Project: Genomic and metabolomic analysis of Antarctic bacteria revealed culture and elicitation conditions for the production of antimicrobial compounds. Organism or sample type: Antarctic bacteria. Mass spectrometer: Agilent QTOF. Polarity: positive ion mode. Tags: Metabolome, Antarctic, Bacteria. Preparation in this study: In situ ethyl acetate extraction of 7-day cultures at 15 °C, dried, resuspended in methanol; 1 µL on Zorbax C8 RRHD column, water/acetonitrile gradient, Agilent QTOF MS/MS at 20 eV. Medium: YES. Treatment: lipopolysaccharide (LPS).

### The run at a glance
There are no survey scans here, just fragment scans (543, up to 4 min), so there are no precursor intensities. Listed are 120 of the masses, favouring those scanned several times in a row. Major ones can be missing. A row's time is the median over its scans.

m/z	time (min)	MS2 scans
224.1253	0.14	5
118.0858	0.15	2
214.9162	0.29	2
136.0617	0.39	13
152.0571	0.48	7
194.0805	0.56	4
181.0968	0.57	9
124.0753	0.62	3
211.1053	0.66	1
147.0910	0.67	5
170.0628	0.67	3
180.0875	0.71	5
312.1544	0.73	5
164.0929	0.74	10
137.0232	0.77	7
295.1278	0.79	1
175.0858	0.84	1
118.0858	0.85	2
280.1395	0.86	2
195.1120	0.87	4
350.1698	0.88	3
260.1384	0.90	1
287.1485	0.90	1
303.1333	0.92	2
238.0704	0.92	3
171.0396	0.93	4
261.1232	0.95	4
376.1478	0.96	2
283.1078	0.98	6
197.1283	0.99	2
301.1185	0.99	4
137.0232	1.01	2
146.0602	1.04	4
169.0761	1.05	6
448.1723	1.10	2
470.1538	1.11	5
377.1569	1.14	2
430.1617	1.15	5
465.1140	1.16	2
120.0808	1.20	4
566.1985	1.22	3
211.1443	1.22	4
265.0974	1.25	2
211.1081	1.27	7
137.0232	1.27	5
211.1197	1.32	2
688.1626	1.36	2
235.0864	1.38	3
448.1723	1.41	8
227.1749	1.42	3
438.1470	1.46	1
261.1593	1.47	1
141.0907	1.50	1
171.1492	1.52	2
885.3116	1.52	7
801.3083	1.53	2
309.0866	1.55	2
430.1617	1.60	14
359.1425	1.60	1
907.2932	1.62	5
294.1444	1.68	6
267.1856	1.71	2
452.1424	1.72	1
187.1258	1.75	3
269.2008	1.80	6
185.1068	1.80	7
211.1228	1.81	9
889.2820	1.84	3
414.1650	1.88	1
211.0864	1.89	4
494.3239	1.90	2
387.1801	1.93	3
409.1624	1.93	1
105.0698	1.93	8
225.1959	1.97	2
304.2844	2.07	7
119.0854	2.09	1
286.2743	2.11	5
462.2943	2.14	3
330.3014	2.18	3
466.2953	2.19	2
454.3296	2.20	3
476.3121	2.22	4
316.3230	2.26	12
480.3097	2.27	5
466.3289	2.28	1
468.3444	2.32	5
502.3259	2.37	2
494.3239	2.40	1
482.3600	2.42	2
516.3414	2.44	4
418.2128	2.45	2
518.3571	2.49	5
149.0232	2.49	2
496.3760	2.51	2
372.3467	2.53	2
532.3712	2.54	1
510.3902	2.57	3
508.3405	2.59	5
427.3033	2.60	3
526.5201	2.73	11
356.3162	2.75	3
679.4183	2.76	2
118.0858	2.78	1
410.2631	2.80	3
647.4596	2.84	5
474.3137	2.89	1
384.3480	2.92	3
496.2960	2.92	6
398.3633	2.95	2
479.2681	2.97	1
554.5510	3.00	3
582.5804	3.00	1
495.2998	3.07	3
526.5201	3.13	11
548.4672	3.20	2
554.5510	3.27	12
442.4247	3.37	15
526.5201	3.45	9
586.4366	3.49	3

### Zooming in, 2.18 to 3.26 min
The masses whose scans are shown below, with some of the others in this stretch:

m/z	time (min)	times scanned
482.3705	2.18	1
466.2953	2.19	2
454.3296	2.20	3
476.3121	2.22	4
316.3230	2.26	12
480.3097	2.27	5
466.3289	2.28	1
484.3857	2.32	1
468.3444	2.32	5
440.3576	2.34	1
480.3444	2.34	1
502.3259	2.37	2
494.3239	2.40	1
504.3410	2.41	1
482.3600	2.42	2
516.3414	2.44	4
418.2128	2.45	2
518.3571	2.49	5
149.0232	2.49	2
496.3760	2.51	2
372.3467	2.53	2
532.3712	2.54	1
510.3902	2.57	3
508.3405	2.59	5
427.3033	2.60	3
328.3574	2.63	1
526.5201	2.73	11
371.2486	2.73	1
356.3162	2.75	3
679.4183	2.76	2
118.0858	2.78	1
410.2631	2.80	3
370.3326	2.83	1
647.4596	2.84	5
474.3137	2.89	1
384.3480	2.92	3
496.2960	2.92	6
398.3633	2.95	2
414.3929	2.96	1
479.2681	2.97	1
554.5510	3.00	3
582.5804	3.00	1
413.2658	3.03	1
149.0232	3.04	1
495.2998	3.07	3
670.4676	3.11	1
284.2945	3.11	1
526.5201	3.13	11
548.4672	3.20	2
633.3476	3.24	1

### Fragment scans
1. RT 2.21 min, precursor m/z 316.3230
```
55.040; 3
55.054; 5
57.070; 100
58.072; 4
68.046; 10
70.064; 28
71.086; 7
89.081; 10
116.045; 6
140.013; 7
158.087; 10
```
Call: [M+H]+ of C19H41NO2; a weak lead is 2-[2-hydroxyethyl(pentadecyl)amino]ethanol, CCCCCCCCCCCCCCCN(CCO)CCO or something close to it. Confidence 0.53. Likely class: Organonitrogen compounds.
Assigned peaks: 55.054 = C4H7+; 57.070 = C4H9+; 70.064 = C4H8N+; 71.086 = C5H11+

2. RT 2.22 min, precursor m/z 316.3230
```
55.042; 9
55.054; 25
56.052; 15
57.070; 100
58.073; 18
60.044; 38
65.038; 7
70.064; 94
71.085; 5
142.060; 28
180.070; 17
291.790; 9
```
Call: [M+H]+ of C19H41NO2; a weak lead is 2-[2-hydroxyethyl(pentadecyl)amino]ethanol, CCCCCCCCCCCCCCCN(CCO)CCO or something close to it. Confidence 0.53. Likely class: Organonitrogen compounds.
Assigned peaks: 55.054 = C4H7+; 57.070 = C4H9+; 60.044 = C2H6NO+; 65.038 = C5H5+; 70.064 = C4H8N+; 71.085 = C5H11+

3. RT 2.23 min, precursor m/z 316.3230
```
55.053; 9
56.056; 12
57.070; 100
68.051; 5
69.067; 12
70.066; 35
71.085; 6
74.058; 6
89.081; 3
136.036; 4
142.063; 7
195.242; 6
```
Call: The ion is C19H42NO2+. A better scan would help confirm this. Confidence 0.91.
Assigned peaks: 55.053 = C4H7+; 57.070 = C4H9+; 70.066 = C4H8N+; 71.085 = C5H11+
Possible structures for C19H41NO2 [M+H]+ (probability): 2-[2-hydroxyethyl(pentadecyl)amino]ethanol, CCCCCCCCCCCCCCCN(CCO)CCO 0.21; something else 0.79

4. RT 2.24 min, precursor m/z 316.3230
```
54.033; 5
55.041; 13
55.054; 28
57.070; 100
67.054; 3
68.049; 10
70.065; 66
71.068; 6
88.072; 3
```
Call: [M+H]+ of C19H41NO2; a weak lead is 2-[2-hydroxyethyl(pentadecyl)amino]ethanol, CCCCCCCCCCCCCCCN(CCO)CCO or something close to it. Confidence 0.55. Likely class: Organonitrogen compounds.
Assigned peaks: 54.033 = C3H4N+; 55.054 = C4H7+; 57.070 = C4H9+; 68.049 = C4H6N+; 70.065 = C4H8N+

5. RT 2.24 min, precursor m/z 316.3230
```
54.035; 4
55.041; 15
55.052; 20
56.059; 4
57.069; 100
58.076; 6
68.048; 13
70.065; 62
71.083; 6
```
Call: [M+H]+ of C19H41NO2; a weak lead is 2-[2-hydroxyethyl(pentadecyl)amino]ethanol, CCCCCCCCCCCCCCCN(CCO)CCO or something close to it. Confidence 0.56. Likely class: Organonitrogen compounds.
Assigned peaks: 54.035 = C3H4N+; 57.069 = C4H9+; 68.048 = C4H6N+; 70.065 = C4H8N+

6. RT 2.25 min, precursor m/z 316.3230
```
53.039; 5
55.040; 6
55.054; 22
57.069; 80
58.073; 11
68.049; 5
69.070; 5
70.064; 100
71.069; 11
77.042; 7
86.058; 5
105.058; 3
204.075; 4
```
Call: [M+H]+ of C19H41NO2; a weak lead is 2-[2-hydroxyethyl(pentadecyl)amino]ethanol, CCCCCCCCCCCCCCCN(CCO)CCO or something close to it. Confidence 0.55. Likely class: Organonitrogen compounds.
Assigned peaks: 53.039 = C4H5+; 55.054 = C4H7+; 57.069 = C4H9+; 68.049 = C4H6N+; 69.070 = C5H9+; 70.064 = C4H8N+; 86.058 = C4H8NO+

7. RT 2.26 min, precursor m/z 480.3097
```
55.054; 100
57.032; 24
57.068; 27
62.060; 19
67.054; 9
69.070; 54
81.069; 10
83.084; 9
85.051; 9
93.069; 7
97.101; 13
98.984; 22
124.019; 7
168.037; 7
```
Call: Likely the lipid LPE 18:1 (C23H46NO7P, [M+H]+). Confidence 0.78.
Assigned peaks: 55.054 = C4H7+; 57.032 = C3H5O+; 57.068 = C4H9+; 62.060 = C2H8NO+; 67.054 = C5H7+; 69.070 = C5H9+; 81.069 = C6H9+; 83.084 = C6H11+; 93.069 = C7H9+; 97.101 = C7H13+; 98.984 = H4O4P+

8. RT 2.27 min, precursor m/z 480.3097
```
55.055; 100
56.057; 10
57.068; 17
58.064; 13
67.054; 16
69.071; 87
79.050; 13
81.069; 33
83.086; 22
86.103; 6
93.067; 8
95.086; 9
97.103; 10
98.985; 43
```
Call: Likely the lipid LPE 18:1 (C23H46NO7P, [M+H]+). Confidence 0.79.
Assigned peaks: 55.055 = C4H7+; 57.068 = C4H9+; 58.064 = C3H8N+; 67.054 = C5H7+; 69.071 = C5H9+; 81.069 = C6H9+; 83.086 = C6H11+; 95.086 = C7H11+; 98.985 = H4O4P+

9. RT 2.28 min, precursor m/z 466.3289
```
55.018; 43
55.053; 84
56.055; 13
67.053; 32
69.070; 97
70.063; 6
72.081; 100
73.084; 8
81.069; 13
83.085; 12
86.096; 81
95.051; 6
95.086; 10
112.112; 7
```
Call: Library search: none. Candidate ion formulas, none certain: C30H44NO3+ 0.55; C23H49NO6P+ 0.26. If right, neutral C30H43NO3, [M+H]+. Assuming C30H44NO3+: fragments: 112.112 C7H14N+, 95.086 C7H11+, 86.096 C5H12N+, 83.085 C6H11+, 81.069 C6H9+, 72.081 C4H10N+, 70.063 C4H8N+, 69.070 C5H9+, 67.053 C5H7+, 55.053 C4H7+, 55.018 C3H3O+.

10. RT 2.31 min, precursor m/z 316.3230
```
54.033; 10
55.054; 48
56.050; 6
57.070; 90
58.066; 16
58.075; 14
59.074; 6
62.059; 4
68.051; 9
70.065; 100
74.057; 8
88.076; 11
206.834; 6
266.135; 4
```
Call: [M+H]+ of C19H41NO2; a weak lead is 2-[2-hydroxyethyl(pentadecyl)amino]ethanol, CCCCCCCCCCCCCCCN(CCO)CCO or something close to it. Confidence 0.54. Likely class: Organonitrogen compounds.
Assigned peaks: 54.033 = C3H4N+; 55.054 = C4H7+; 56.050 = C3H6N+; 57.070 = C4H9+; 58.066 = C3H8N+; 62.059 = C2H8NO+; 70.065 = C4H8N+; 88.076 = C4H10NO+

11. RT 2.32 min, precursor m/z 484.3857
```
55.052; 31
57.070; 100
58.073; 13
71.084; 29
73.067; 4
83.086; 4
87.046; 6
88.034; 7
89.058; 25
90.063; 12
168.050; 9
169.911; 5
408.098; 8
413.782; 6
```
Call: Ion C24H54NO8+, likely [M+NH4]+ of C24H50O8; structure open. Confidence 0.89. Likely class: Organooxygen compounds. A better scan would help confirm this.
Assigned peaks: 57.070 = C4H9+; 71.084 = C5H11+; 83.086 = C6H11+; 89.058 = C4H9O2+; 168.050 = C4H10NO6+
Possible structures for C24H50O8 [M+NH4]+ (probability): CCCCCCCCCCOCCOCCOCCOCCOCCOCCOCCO 0.39; something else 0.61

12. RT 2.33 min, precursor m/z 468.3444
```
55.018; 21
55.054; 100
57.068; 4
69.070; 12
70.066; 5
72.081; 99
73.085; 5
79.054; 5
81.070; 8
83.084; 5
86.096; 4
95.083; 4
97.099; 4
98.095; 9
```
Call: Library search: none. Candidate ion formulas, none certain: C30H46NO3+ 0.60; C23H51NO6P+ 0.23. Assuming C30H46NO3+: peaks explained: 98.095 C6H12N+, 97.099 C7H13+, 83.084 C6H11+, 81.070 C6H9+, 79.054 C6H7+, 72.081 C4H10N+, 70.066 C4H8N+, 69.070 C5H9+, 55.054 C4H7+, 55.018 C3H3O+.

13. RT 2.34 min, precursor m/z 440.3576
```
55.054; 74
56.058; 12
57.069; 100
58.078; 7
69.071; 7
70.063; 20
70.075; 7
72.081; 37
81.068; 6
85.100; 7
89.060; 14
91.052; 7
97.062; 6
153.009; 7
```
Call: Best ion formula, uncertain: C22H50NO7+. Confidence 0.72.
Assigned peaks: 55.054 = C4H7+; 57.069 = C4H9+; 81.068 = C6H9+; 85.100 = C6H13+; 89.060 = C4H9O2+

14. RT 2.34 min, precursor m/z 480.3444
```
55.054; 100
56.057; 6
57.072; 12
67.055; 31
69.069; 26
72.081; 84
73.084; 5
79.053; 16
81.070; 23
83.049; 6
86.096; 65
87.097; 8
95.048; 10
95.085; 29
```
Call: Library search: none. Candidate ion formulas, none certain: C31H46NO3+ 0.49; C24H51NO6P+ 0.24. Small ions: 86.096 C5H12N+, 81.070 C6H9+, 72.081 C4H10N+, 69.069 C5H9+, 67.055 C5H7+, 55.054 C4H7+. Commonly read as 86.096 (leucine or isoleucine immonium), though other structures fit.

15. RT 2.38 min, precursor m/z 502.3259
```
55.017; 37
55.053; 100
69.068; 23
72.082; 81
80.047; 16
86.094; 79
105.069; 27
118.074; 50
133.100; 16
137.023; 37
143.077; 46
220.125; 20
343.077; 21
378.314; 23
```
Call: Best ion formula, uncertain: C26H49NO6P+. Another ion of the same compound would help confirm this.

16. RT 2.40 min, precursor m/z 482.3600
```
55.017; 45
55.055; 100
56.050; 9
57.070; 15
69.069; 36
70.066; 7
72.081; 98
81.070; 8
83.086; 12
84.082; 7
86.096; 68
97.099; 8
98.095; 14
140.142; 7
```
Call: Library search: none. Candidate ion formulas, none certain: C31H48NO3+ 0.60; C24H53NO6P+ 0.18. Assuming C31H48NO3+: fragment formulas: 140.142 C9H18N+, 98.095 C6H12N+, 97.099 C7H13+, 86.096 C5H12N+, 84.082 C5H10N+, 83.086 C6H11+, 81.070 C6H9+, 72.081 C4H10N+, 70.066 C4H8N+, 69.069 C5H9+, 57.070 C4H9+, 56.050 C3H6N+, 55.055 C4H7+, 55.017 C3H3O+.

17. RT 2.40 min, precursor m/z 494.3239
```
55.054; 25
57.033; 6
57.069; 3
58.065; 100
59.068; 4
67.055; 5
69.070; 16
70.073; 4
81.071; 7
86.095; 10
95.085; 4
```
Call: A weak lead: LPE 19:1, C24H48NO7P, [M+H]+. Confidence 0.55.
Assigned peaks: 55.054 = C4H7+; 57.033 = C3H5O+; 58.065 = C3H8N+; 67.055 = C5H7+; 69.070 = C5H9+; 86.095 = C5H12N+; 95.085 = C7H11+

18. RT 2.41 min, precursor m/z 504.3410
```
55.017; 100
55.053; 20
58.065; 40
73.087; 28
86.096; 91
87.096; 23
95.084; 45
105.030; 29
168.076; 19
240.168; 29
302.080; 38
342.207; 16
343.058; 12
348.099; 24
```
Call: Best ion formula, uncertain: C26H51NO6P+. Another ion of the same compound would help confirm this. Confidence 0.58.
Assigned peaks: 55.017 = C3H3O+; 55.053 = C4H7+; 58.065 = C3H8N+; 86.096 = C5H12N+; 95.084 = C7H11+; 168.076 = C5H15NO3P+

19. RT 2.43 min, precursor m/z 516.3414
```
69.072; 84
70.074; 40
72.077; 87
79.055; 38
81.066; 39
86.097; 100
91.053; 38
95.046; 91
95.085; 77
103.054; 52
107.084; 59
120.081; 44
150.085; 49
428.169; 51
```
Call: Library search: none. Formula: undetermined. Small ions: 120.081 C8H10N+, 103.054 C8H7+, 95.085 C7H11+, 86.097 C5H12N+, 79.055 C6H7+. Commonly read as 120.081 (phenylalanine immonium), 86.097 (leucine or isoleucine immonium), though other structures fit.

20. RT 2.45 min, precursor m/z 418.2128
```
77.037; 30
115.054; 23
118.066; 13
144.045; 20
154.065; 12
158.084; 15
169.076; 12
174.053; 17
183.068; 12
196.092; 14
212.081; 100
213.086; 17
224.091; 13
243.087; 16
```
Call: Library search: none. Formula: undetermined. Small ions: 115.054 C9H7+.

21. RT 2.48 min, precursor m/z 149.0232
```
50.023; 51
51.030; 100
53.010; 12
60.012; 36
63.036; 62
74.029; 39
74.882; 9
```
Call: Best ion formula, uncertain: C8H5O3+. Some main peaks are unassigned, so the spectrum may be mixed.

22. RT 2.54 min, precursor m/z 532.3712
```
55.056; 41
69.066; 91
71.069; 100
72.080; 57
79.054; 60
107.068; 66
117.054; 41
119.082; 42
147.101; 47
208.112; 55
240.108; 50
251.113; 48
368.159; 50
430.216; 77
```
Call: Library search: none. Formula: undetermined. Small ions: 117.054 C5H9O3+, 107.068 C4H11O3+, 79.054 C6H7+, 72.080 C4H10N+.

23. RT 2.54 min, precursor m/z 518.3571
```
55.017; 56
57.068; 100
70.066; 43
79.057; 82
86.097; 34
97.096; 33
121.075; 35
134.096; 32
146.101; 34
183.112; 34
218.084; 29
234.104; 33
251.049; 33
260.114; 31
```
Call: Best ion formula, uncertain: C27H53NO6P+. Another ion of the same compound would help confirm this.

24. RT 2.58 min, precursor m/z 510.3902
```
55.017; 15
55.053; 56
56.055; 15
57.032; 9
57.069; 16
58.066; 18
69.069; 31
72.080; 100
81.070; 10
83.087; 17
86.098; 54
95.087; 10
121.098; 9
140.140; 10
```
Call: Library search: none. Candidate ion formulas, none certain: C33H52NO3+ 0.37; C26H57NO6P+ 0.23. Small ions: 95.087 C7H11+, 86.098 C5H12N+, 72.080 C4H10N+, 69.069 C5H9+, 58.066 C3H8N+, 57.069 C4H9+, 57.032 C3H5O+, 55.053 C4H7+, 55.017 C3H3O+. Commonly read as 86.098 (leucine or isoleucine immonium), though other structures fit.

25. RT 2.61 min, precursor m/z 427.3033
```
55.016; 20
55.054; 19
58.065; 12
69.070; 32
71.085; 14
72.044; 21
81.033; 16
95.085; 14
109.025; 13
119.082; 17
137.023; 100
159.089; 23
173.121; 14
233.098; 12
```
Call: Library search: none. Formula: undetermined. Small ions: 72.044 C3H6NO+, 71.085 C5H11+, 69.070 C5H9+, 58.065 C3H8N+, 55.054 C4H7+.

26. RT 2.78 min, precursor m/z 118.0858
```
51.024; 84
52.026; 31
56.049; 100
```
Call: The ion is C5H12NO2+. Confidence 1.00.
Assigned peaks: 51.024 = C4H3+; 56.049 = C3H6N+

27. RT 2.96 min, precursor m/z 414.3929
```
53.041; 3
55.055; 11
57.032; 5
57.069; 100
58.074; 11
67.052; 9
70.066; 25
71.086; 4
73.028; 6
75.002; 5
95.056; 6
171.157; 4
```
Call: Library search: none. Candidate ion formulas, none certain: C25H52NO3+ 0.77. If right, neutral C25H51NO3, [M+H]+. Assuming C25H52NO3+: fragment formulas: 73.028 C3H5O2+, 70.066 C4H8N+, 57.069 C4H9+, 57.032 C3H5O+, 55.055 C4H7+.

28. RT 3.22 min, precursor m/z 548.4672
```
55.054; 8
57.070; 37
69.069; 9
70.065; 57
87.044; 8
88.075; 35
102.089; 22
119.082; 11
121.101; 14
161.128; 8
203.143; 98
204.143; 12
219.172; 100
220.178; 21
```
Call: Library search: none. Formula: undetermined. Small ions: 88.075 C4H10NO+, 87.044 C4H7O2+, 70.065 C4H8N+, 69.069 C5H9+, 57.070 C4H9+, 55.054 C4H7+. Commonly read as 70.065 (proline immonium), though other structures fit.

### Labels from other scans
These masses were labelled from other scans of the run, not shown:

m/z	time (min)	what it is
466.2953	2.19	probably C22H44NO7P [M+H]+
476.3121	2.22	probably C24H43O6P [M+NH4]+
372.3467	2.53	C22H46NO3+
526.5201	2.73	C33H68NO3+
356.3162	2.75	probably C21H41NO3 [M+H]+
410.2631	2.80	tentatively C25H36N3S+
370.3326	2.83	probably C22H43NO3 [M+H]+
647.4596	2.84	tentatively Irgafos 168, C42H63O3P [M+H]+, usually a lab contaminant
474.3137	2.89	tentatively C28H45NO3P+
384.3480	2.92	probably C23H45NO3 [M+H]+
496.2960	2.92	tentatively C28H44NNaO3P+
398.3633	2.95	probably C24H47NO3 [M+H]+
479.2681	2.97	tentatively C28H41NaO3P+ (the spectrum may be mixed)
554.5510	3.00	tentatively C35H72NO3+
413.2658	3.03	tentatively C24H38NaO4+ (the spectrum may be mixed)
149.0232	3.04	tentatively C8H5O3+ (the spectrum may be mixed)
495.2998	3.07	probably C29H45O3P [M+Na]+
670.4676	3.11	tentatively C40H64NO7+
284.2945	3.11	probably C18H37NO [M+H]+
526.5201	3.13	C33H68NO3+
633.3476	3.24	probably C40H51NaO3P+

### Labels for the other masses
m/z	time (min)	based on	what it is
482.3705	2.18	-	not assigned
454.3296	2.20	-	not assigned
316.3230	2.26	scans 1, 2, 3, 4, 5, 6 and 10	tentatively 2-[2-hydroxyethyl(pentadecyl)amino]ethanol or an isomer, C19H41NO2 [M+H]+, usually a lab contaminant
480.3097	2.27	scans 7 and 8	likely LPE 18:1, C23H46NO7P [M+H]+
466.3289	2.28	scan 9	not assigned
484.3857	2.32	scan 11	probably C24H50O8 [M+NH4]+
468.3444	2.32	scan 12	not assigned
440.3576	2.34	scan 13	tentatively C22H50NO7+
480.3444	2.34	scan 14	not assigned
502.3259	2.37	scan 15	tentatively C26H49NO6P+
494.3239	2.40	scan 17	tentatively LPE 19:1, C24H48NO7P [M+H]+
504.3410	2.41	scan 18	tentatively C26H51NO6P+
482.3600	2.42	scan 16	not assigned
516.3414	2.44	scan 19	not assigned
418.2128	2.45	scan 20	not assigned
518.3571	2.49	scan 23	tentatively C27H53NO6P+
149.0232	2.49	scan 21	tentatively C8H5O3+ (the spectrum may be mixed)
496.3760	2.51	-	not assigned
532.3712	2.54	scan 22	not assigned
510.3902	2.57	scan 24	not assigned
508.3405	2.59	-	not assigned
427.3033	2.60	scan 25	not assigned
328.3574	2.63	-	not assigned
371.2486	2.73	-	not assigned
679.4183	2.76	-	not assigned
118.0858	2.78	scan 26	C5H12NO2+
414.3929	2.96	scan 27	not assigned
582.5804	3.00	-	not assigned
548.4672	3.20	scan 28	not assigned